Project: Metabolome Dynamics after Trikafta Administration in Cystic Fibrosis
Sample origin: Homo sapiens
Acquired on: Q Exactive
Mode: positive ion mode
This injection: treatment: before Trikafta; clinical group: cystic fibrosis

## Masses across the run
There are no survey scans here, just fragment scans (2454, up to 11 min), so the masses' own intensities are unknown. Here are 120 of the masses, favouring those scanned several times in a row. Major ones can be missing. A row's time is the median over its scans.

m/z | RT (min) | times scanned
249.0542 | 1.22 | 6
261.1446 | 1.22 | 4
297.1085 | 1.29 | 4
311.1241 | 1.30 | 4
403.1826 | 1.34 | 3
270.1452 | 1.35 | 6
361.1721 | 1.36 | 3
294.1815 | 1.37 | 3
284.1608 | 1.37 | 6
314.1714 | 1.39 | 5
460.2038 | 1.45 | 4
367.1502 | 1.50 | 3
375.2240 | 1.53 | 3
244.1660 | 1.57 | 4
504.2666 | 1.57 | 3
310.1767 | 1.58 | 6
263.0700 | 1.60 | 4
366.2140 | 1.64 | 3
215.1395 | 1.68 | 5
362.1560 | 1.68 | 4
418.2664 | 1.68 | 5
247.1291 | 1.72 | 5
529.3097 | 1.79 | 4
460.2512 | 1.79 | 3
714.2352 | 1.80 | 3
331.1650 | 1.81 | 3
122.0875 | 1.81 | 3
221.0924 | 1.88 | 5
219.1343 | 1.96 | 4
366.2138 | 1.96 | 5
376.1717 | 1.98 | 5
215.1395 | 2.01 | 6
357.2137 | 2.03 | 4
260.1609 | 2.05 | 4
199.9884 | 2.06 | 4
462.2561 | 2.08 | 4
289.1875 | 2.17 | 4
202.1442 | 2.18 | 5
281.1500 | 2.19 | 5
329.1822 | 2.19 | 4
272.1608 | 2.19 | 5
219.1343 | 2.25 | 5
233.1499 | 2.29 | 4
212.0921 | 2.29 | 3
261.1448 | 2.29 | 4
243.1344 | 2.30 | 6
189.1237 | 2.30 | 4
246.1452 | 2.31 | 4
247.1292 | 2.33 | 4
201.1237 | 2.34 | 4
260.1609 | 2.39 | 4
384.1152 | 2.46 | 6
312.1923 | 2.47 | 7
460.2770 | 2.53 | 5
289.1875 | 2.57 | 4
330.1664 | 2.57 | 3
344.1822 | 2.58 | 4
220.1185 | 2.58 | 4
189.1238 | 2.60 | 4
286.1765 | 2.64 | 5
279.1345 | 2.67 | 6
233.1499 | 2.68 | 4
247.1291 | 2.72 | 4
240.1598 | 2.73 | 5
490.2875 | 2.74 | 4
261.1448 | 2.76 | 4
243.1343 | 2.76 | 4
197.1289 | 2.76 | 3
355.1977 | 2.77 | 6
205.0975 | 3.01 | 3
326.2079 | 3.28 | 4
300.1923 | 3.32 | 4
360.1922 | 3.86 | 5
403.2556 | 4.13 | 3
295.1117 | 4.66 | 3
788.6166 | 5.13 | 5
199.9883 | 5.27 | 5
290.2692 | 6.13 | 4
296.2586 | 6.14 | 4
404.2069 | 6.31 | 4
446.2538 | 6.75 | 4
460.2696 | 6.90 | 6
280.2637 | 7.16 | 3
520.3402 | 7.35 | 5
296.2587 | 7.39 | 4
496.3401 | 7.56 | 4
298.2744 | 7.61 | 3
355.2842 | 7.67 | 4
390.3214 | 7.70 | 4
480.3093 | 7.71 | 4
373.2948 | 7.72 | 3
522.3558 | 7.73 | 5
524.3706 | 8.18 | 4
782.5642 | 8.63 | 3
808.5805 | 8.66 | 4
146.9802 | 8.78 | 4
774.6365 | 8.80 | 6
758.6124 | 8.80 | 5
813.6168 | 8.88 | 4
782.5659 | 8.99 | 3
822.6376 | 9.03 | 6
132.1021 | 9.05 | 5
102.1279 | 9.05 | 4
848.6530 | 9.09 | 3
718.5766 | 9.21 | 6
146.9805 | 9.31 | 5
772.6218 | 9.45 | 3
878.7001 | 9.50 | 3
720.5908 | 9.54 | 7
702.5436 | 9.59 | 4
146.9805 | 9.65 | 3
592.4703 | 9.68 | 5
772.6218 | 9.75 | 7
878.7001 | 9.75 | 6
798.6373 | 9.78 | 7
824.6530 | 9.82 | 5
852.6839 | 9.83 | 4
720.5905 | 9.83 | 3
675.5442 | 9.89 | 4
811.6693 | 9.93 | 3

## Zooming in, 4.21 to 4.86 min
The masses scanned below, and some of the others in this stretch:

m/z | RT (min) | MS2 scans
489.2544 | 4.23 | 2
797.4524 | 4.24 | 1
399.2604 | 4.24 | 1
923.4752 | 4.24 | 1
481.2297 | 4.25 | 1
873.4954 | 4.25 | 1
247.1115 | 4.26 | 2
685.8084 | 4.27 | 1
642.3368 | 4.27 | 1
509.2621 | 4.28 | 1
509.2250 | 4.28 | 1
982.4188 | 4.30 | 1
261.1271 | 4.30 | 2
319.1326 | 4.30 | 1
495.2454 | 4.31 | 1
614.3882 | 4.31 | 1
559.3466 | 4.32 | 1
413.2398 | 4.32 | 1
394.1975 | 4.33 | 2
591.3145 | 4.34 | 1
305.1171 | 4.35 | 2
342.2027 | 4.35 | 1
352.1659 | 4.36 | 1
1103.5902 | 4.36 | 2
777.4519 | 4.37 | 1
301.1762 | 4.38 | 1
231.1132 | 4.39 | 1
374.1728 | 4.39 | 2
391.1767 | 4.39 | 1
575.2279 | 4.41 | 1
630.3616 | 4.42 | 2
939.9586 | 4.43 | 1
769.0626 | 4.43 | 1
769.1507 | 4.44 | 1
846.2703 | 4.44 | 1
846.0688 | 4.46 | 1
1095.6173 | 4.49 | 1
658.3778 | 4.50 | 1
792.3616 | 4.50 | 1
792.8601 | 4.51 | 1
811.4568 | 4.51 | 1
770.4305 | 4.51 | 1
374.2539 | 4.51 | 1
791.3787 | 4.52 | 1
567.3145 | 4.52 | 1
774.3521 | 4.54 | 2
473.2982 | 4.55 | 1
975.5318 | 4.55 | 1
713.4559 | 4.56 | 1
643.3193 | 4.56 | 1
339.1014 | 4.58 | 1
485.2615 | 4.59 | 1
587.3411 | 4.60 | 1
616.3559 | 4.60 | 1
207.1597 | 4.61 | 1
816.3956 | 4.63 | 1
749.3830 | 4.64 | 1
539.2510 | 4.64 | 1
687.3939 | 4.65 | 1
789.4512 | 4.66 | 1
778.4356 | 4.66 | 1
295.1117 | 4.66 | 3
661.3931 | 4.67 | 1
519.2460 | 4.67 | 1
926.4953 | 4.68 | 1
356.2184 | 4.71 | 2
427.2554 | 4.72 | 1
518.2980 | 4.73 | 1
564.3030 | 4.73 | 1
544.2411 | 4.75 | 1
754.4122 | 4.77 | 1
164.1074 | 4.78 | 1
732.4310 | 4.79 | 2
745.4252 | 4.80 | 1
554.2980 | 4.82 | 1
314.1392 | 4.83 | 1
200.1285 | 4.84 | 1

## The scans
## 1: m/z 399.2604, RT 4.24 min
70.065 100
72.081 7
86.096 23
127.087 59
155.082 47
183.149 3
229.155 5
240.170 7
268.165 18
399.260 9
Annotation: Likely formula C19H34N4O5 ([M+H]+, ion C19H35N4O5+).
Peak assignments:
70.065: C4H8N+
72.081: C4H10N+
86.096: C5H12N+
127.087: C6H11N2O+
155.082: C7H11N2O2+
229.155: C11H21N2O3+ (C8H14N2O2 lost)
240.170: C12H22N3O2+ (C7H13NO3 lost)
268.165: C13H22N3O3+ (C6H13NO2 lost)
399.260: precursor

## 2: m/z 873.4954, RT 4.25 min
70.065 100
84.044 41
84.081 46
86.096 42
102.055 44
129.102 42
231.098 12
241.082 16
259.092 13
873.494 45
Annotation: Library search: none. Formula: undetermined. By mass alone: 129.102 C6H13N2O+, 102.055 C4H8NO2+, 86.096 C5H12N+, 84.081 C5H10N+, 84.044 C4H6NO+, 70.065 C4H8N+.

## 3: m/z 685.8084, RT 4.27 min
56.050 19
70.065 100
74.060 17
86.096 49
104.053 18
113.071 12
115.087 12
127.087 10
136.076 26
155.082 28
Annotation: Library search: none. Formula: undetermined. By mass alone: 155.082 C7H11N2O2+, 136.076 C8H10NO+, 127.087 C6H11N2O+, 115.087 C5H11N2O+, 113.071 C5H9N2O+, 86.096 C5H12N+, 74.060 C3H8NO+, 70.065 C4H8N+, 56.050 C3H6N+.

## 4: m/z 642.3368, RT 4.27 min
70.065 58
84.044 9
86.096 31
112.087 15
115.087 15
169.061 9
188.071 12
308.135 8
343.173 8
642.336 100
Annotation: Likely formula C30H43N9O7 ([M+H]+, ion C30H44N9O7+).
Peak assignments:
70.065: C4H8N+
84.044: C4H6NO+
86.096: C5H12N+
112.087: C5H10N3+
115.087: C5H11N2O+
169.061: C7H9N2O3+
188.071: C11H10NO2+
308.135: C13H18N5O4+
343.173: C13H23N6O5+
642.336: precursor

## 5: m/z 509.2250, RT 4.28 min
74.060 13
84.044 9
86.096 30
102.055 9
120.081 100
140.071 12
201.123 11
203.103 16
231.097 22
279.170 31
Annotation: Likely formula C23H32N4O9 ([M+H]+, ion C23H33N4O9+).
Peak assignments:
74.060: C3H8NO+
84.044: C4H6NO+
86.096: C5H12N+
102.055: C4H8NO2+
120.081: C8H10N+
140.071: C7H10NO2+
201.123: C9H17N2O3+
203.103: C8H15N2O4+
231.097: C9H15N2O5+
279.170: C15H23N2O3+

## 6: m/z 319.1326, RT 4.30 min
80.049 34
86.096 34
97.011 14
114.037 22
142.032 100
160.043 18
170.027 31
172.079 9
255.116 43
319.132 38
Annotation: C13H23N2O5S+ fits the precursor's mass; [M+H]+ of C13H22N2O5S. Structure not assigned.
Peak assignments:
80.049: C5H6N+
86.096: C5H12N+
97.011: C5H5S+
114.037: C5H8NS+
142.032: C6H8NOS+ (C7H15NO4 lost)
160.043: C6H10NO2S+ (C7H13NO3 lost)
170.027: C7H8NO2S+ (C6H15NO3 lost)
172.079: C8H14NOS+ (C5H9NO4 lost)
255.116: C12H19N2O2S+ (CH2O2 + H2O lost)
319.132: precursor

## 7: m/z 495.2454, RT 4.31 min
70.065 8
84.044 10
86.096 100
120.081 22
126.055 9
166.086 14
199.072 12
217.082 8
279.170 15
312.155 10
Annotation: Likely formula C23H34N4O8 ([M+H]+, ion C23H35N4O8+).
Peak assignments:
70.065: C4H8N+
84.044: C4H6NO+
86.096: C5H12N+
120.081: C8H10N+
126.055: C6H8NO2+
166.086: C9H12NO2+
199.072: C8H11N2O4+
217.082: C8H13N2O5+
279.170: C15H23N2O3+
312.155: C14H22N3O5+ (C9H13NO3 lost)
Chance of each structure for C23H34N4O8 [M+H]+:
CC(C)CC(NC(=O)C(CO)NC(=O)C(N)CCC(=O)O)C(=O)NC(Cc1ccccc1)C(=O)O (in silico) 0.20
other 0.80

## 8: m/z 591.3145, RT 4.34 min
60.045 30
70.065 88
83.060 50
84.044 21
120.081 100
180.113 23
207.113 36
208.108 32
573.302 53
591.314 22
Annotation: Likely formula C28H42N6O8 ([M+H]+, ion C28H43N6O8+).
Peak assignments:
60.045: C2H6NO+
70.065: C4H8N+
83.060: C4H7N2+
84.044: C4H6NO+
120.081: C8H10N+
180.113: C9H14N3O+
207.113: C11H15N2O2+
208.108: C10H14N3O2+
573.302: C28H41N6O7+ (H2O lost)
591.314: precursor
Chance of each structure for C28H42N6O8 [M+H]+:
CC(C)CC(NC(=O)C(Cc1ccccc1)NC(=O)C(CO)NC(=O)C1CCCN1C(=O)C(N)CCC(N)=O)C(=O)O (in silico) 0.15
CCC(C)C(NC(=O)C(Cc1ccccc1)NC(=O)C(CO)NC(=O)C1CCCN1C(=O)C(N)CCC(N)=O)C(=O)O (in silico) 0.03
other 0.82

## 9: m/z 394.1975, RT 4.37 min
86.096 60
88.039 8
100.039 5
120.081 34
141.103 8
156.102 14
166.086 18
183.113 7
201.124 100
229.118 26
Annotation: Tentatively Asp-Ile-Phe, CCC(C)C(NC(=O)C(N)CC(=O)O)C(=O)NC(Cc1ccccc1)C(=O)O or a related isomer (C19H27N3O6, [M+H]+).
Peak assignments:
86.096: C5H12N+
88.039: C3H6NO2+
100.039: C4H6NO2+
120.081: C8H10N+
141.103: C7H13N2O+
156.102: C8H14NO2+
166.086: C9H12NO2+
183.113: C9H15N2O2+
201.124: C9H17N2O3+ (C10H11NO3 lost)
229.118: C10H17N2O4+ (C9H11NO2 lost)

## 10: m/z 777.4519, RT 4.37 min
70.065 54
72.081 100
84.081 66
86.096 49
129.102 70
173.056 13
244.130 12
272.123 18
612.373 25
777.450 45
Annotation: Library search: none. Formula: undetermined. By mass alone: 173.056 C6H9N2O4+, 129.102 C6H13N2O+, 86.096 C5H12N+, 84.081 C5H10N+, 72.081 C4H10N+, 70.065 C4H8N+.

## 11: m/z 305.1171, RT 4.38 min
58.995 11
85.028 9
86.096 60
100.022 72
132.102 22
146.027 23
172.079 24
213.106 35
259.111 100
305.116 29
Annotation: Likely formula C12H20N2O5S ([M+H]+, ion C12H21N2O5S+).
Peak assignments:
58.995: C2H3S+
85.028: C4H5O2+
86.096: C5H12N+
100.022: C4H6NS+
132.102: C6H14NO2+ (C6H7NO3S lost)
146.027: C5H8NO2S+ (C7H13NO3 lost)
172.079: C8H14NOS+ (C4H7NO4 lost)
213.106: C10H17N2OS+ (C2H4O4 lost)
259.111: C11H19N2O3S+ (CH2O2 lost)
305.116: precursor
Chance of each structure for C12H20N2O5S [M+H]+:
CCC(C)C(NC(=O)C1CSCC(C(=O)O)N1)C(=O)O (in silico) 0.05
CCC(C)C(NC(=O)C1CSC(C)(C(=O)O)N1)C(=O)O (in silico) 0.04
CCC(C)C(NC(=O)C1(C)NC(C(=O)O)CS1)C(=O)O (in silico) 0.03
other 0.88

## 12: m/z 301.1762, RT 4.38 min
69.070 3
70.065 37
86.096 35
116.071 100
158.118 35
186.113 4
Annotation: Likely formula C14H24N2O5 ([M+H]+, ion C14H25N2O5+). Class: Carboxylic acids and derivatives.
Peak assignments:
70.065: C4H8N+
86.096: C5H12N+
116.071: C5H10NO2+ (C9H15NO3 lost)
158.118: C8H16NO2+ (C6H9NO3 lost)
186.113: C9H16NO3+ (C5H9NO2 lost)
Chance of each structure for C14H24N2O5 [M+H]+:
CCC(C)C(NC(=O)C(C)O)C(=O)N1CCCC1C(=O)O (in silico) 0.14
other 0.86

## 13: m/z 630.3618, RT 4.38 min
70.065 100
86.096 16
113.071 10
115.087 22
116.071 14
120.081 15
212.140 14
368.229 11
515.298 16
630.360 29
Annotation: Likely formula C31H47N7O7 ([M+H]+, ion C31H48N7O7+). Class: Polypeptides.
Peak assignments:
70.065: C4H8N+
86.096: C5H12N+
113.071: C5H9N2O+
115.087: C5H11N2O+
116.071: C5H10NO2+
120.081: C8H10N+
212.140: C10H18N3O2+
368.229: C17H30N5O4+
515.298: C26H39N6O5+ (C5H9NO2 lost)
630.360: precursor

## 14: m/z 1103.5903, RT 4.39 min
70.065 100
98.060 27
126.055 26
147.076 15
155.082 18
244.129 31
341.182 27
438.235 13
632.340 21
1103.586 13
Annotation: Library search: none. Formula: undetermined. By mass alone: 155.082 C7H11N2O2+, 147.076 C5H11N2O3+, 126.055 C6H8NO2+, 98.060 C5H8NO+, 70.065 C4H8N+.

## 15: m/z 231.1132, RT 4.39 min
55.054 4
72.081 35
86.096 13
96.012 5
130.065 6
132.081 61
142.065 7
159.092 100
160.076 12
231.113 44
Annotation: The ion is C13H15N2O2+.
Peak assignments:
55.054: C4H7+ (C9H8N2O2 lost)
72.081: C4H10N+ (C9H5NO2 lost)
130.065: C9H8N+ (C4H7NO2 lost)
132.081: C9H10N+ (C4H5NO2 lost)
142.065: C10H8N+ (C3H7NO2 lost)
159.092: C10H11N2+ (C3H4O2 lost)
160.076: C10H10NO+ (C3H5NO lost)
231.113: precursor

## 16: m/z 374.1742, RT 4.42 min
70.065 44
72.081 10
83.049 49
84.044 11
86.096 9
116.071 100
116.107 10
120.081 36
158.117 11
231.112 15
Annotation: Ion formula probably C16H28N3O5S+. This scan alone may not settle the call.
Peak assignments:
70.065: C4H8N+
72.081: C4H10N+
83.049: C5H7O+
84.044: C4H6NO+
86.096: C5H12N+
116.071: C5H10NO2+
116.107: C6H14NO+
120.081: C8H10N+
158.117: C8H16NO2+
231.112: C13H15N2O2+

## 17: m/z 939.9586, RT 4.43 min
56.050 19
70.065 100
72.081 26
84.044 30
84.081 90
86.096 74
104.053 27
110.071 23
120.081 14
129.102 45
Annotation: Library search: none. Formula: undetermined. By mass alone: 129.102 C6H13N2O+, 120.081 C8H10N+, 110.071 C5H8N3+, 86.096 C5H12N+, 84.081 C5H10N+, 84.044 C4H6NO+, 72.081 C4H10N+, 70.065 C4H8N+, 56.050 C3H6N+.

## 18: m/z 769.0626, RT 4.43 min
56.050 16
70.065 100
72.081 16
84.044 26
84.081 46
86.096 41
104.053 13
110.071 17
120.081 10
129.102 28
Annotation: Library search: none. Formula: undetermined. By mass alone: 129.102 C6H13N2O+, 120.081 C8H10N+, 110.071 C5H8N3+, 86.096 C5H12N+, 84.081 C5H10N+, 84.044 C4H6NO+, 72.081 C4H10N+, 70.065 C4H8N+, 56.050 C3H6N+.

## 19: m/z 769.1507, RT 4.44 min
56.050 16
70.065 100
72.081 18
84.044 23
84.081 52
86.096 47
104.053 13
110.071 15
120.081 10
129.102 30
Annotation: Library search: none. Formula: undetermined. By mass alone: 129.102 C6H13N2O+, 120.081 C8H10N+, 110.071 C5H8N3+, 86.096 C5H12N+, 84.081 C5H10N+, 84.044 C4H6NO+, 72.081 C4H10N+, 70.065 C4H8N+, 56.050 C3H6N+.

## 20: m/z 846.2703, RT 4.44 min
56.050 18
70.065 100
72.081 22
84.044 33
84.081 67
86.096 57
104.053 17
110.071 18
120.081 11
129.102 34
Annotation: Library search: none. Formula: undetermined. By mass alone: 129.102 C6H13N2O+, 120.081 C8H10N+, 110.071 C5H8N3+, 86.096 C5H12N+, 84.081 C5H10N+, 84.044 C4H6NO+, 72.081 C4H10N+, 70.065 C4H8N+, 56.050 C3H6N+.

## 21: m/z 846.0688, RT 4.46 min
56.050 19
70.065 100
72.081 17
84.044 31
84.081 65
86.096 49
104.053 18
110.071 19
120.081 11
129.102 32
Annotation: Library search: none. Formula: undetermined. By mass alone: 129.102 C6H13N2O+, 120.081 C8H10N+, 110.071 C5H8N3+, 86.096 C5H12N+, 84.081 C5H10N+, 84.044 C4H6NO+, 72.081 C4H10N+, 70.065 C4H8N+, 56.050 C3H6N+.

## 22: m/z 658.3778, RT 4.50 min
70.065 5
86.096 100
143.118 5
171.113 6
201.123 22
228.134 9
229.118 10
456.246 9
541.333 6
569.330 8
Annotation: Likely formula C29H51N7O10 ([M+H]+, ion C29H52N7O10+).
Peak assignments:
70.065: C4H8N+
86.096: C5H12N+
143.118: C7H15N2O+
171.113: C8H15N2O2+
201.123: C9H17N2O3+
228.134: C10H18N3O3+
229.118: C10H17N2O4+
456.246: C20H34N5O7+
541.333: C25H45N6O7+ (C4H7NO3 lost)
569.330: C26H45N6O8+ (C3H7NO2 lost)

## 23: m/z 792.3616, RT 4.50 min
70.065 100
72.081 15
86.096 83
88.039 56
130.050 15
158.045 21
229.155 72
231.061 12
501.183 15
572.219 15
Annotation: Ion formula probably C32H54N7O16+. Another ion of the same compound would help confirm this.
Peak assignments:
70.065: C4H8N+
72.081: C4H10N+
86.096: C5H12N+
88.039: C3H6NO2+
130.050: C5H8NO3+
158.045: C6H8NO4+
229.155: C11H21N2O3+
231.061: C8H11N2O6+

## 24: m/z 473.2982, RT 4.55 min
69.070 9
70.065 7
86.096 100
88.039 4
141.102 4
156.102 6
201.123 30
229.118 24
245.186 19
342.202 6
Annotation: Likely formula C22H40N4O7 ([M+H]+, ion C22H41N4O7+). Class: Polypeptides.
Peak assignments:
69.070: C5H9+
70.065: C4H8N+
86.096: C5H12N+
88.039: C3H6NO2+
141.102: C7H13N2O+
156.102: C8H14NO2+
201.123: C9H17N2O3+
229.118: C10H17N2O4+
245.186: C12H25N2O3+
342.202: C16H28N3O5+ (C6H13NO2 lost)

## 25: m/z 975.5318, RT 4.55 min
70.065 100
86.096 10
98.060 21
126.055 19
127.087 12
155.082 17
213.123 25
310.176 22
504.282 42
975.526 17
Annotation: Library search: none. Formula: undetermined. By mass alone: 155.082 C7H11N2O2+, 127.087 C6H11N2O+, 126.055 C6H8NO2+, 98.060 C5H8NO+, 86.096 C5H12N+, 70.065 C4H8N+.

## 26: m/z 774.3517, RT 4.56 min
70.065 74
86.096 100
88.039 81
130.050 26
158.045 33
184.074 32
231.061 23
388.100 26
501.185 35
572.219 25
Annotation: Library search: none. Formula: undetermined. By mass alone: 130.050 C5H8NO3+, 88.039 C3H6NO2+, 86.096 C5H12N+, 70.065 C4H8N+.

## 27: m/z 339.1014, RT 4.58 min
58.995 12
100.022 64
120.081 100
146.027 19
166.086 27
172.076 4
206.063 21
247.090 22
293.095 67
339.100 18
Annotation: Likely formula C15H18N2O5S ([M+H]+, ion C15H19N2O5S+).
Peak assignments:
58.995: C2H3S+
100.022: C4H6NS+
120.081: C8H10N+
146.027: C5H8NO2S+ (C10H11NO3 lost)
166.086: C9H12NO2+ (C6H7NO3S lost)
172.076: C11H10NO+ (C4H9NO4S lost)
206.063: C11H12NOS+ (C4H7NO4 lost)
247.090: C13H15N2OS+ (C2H4O4 lost)
293.095: C14H17N2O3S+ (CH2O2 lost)
339.100: precursor
Chance of each structure for C15H18N2O5S [M+H]+:
CC1(C(=O)O)NC(C(=O)NC(Cc2ccccc2)C(=O)O)CS1 (in silico) 0.18
CC1(C(=O)NC(Cc2ccccc2)C(=O)O)NC(C(=O)O)CS1 (in silico) 0.03
other 0.79

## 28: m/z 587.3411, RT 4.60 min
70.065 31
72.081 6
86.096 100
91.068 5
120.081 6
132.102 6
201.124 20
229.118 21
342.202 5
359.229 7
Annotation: Likely formula C26H46N6O9 ([M+H]+, ion C26H47N6O9+).
Peak assignments:
70.065: C4H8N+
72.081: C4H10N+
86.096: C5H12N+
120.081: C8H10N+
132.102: C6H14NO2+
201.124: C9H17N2O3+
229.118: C10H17N2O4+
342.202: C16H28N3O5+
359.229: C16H31N4O5+

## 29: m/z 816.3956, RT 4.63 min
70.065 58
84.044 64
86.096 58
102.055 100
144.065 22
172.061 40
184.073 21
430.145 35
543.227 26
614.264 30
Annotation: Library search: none. Formula: undetermined. By mass alone: 144.065 C6H10NO3+, 102.055 C4H8NO2+, 86.096 C5H12N+, 84.044 C4H6NO+, 70.065 C4H8N+.

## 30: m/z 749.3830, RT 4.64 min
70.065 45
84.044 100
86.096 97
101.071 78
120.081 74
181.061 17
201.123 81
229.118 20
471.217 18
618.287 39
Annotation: Ion formula probably C34H53N8O11+.
Peak assignments:
70.065: C4H8N+
84.044: C4H6NO+
86.096: C5H12N+
101.071: C4H9N2O+
120.081: C8H10N+
181.061: C8H9N2O3+
201.123: C9H17N2O3+
229.118: C10H17N2O4+
471.217: C14H31N8O10+
618.287: C28H40N7O9+ (C6H13NO2 lost)

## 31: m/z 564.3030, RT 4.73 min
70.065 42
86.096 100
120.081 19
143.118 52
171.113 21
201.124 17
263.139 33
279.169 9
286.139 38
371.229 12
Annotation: Likely formula C27H41N5O8 ([M+H]+, ion C27H42N5O8+).
Peak assignments:
70.065: C4H8N+
86.096: C5H12N+
120.081: C8H10N+
143.118: C7H15N2O+
171.113: C8H15N2O2+
201.124: C9H17N2O3+
263.139: C14H19N2O3+
286.139: C12H20N3O5+
371.229: C17H31N4O5+ (C10H11NO3 lost)

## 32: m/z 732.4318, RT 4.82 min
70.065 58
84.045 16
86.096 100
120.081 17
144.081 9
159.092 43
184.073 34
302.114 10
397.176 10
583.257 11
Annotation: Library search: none. Formula: undetermined. By mass alone: 159.092 C10H11N2+, 144.081 C10H10N+, 120.081 C8H10N+, 86.096 C5H12N+, 84.045 C4H6NO+, 70.065 C4H8N+.

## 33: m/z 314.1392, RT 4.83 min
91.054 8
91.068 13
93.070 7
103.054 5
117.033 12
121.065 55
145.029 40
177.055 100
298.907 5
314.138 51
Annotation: Level 2: feruloyltyramine | C18H19NO4 | [M+H]+ | COc1cc(C=CC(=O)NCCc2ccc(O)cc2)ccc1O Isomers are not excluded.
Peak assignments:
91.054: C7H7+ benzyl/tropylium
93.070: C7H9+
103.054: C8H7+
117.033: C8H5O+ (C10H15NO3 lost)
121.065: C8H9O+ (*CCc1ccc(O)cc1)
145.029: C9H5O2+ (C9H15NO2 lost)
177.055: C10H9O3+ feruloyl acylium
314.138: precursor

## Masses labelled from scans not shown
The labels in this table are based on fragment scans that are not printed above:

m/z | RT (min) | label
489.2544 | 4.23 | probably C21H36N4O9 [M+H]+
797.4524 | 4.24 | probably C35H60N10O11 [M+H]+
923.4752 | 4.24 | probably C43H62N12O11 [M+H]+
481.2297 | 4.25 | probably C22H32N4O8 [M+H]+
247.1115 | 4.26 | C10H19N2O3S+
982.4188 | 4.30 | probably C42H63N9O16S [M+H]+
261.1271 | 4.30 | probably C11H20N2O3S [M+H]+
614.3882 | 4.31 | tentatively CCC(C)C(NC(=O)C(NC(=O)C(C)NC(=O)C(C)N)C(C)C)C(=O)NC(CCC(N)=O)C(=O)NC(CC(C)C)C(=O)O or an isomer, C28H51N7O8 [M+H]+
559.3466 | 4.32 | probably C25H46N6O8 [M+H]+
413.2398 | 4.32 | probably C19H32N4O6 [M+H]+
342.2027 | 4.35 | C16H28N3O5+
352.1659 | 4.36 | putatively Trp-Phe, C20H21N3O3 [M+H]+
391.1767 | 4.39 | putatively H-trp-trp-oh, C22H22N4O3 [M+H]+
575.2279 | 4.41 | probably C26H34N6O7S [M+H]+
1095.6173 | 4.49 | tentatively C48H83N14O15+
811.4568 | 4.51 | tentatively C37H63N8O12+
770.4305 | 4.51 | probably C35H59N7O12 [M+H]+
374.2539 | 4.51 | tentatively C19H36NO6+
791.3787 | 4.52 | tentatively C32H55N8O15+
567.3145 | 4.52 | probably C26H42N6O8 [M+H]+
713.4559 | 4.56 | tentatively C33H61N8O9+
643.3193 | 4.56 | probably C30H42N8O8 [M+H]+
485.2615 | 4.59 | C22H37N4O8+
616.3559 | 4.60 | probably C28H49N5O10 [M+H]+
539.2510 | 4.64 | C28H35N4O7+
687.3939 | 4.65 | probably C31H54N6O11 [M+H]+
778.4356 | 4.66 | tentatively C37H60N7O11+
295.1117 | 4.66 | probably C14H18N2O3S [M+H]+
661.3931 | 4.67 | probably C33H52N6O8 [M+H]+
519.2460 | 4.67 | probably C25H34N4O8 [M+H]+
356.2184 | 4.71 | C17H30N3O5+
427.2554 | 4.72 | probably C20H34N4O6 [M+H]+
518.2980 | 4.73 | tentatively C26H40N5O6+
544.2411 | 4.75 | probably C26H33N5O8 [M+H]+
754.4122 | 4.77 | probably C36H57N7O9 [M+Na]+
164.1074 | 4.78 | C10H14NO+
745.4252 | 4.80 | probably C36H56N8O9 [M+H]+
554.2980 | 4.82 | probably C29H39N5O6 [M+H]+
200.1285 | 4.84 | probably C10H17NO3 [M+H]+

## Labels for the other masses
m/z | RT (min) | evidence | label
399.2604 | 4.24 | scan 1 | probably C19H34N4O5 [M+H]+
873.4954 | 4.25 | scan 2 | unassigned
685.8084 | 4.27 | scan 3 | unassigned
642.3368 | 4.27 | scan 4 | probably C30H43N9O7 [M+H]+
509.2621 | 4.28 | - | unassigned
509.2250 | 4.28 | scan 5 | probably C23H32N4O9 [M+H]+
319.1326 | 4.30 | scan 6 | probably C13H22N2O5S [M+H]+
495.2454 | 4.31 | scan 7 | probably C23H34N4O8 [M+H]+
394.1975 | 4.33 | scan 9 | tentatively Asp-Ile-Phe or an isomer, C19H27N3O6 [M+H]+
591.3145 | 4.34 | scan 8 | probably C28H42N6O8 [M+H]+
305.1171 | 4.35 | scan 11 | probably C12H20N2O5S [M+H]+
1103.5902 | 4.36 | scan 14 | unassigned
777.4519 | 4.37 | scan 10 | unassigned
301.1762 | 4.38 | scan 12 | probably C14H24N2O5 [M+H]+
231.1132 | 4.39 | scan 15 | C13H15N2O2+
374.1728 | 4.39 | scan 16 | tentatively C16H28N3O5S+
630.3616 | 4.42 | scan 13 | probably C31H47N7O7 [M+H]+
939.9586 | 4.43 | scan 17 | unassigned
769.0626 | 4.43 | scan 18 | unassigned
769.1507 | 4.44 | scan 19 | unassigned
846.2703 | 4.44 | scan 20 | unassigned
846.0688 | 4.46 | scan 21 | unassigned
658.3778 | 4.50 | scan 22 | probably C29H51N7O10 [M+H]+
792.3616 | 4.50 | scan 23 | tentatively C32H54N7O16+
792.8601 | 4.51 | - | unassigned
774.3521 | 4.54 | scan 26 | unassigned
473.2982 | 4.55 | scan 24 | probably C22H40N4O7 [M+H]+
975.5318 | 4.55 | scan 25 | unassigned
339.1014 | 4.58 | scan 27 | probably C15H18N2O5S [M+H]+
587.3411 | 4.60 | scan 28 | probably C26H46N6O9 [M+H]+
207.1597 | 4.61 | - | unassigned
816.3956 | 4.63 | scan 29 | unassigned
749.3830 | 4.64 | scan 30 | tentatively C34H53N8O11+
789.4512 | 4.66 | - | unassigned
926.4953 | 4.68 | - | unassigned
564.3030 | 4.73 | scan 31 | probably C27H41N5O8 [M+H]+
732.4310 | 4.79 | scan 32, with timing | probably [M+H]+ of the molecule that gives 754.4122 (C36H57N7O9)
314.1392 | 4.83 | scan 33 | putatively feruloyltyramine, C18H19NO4 [M+H]+

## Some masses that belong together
- At 4.77 min, 2 masses probably come from one molecule, C36H57N7O9: 754.4122 [M+Na]+ and 732.4310 [M+H]+.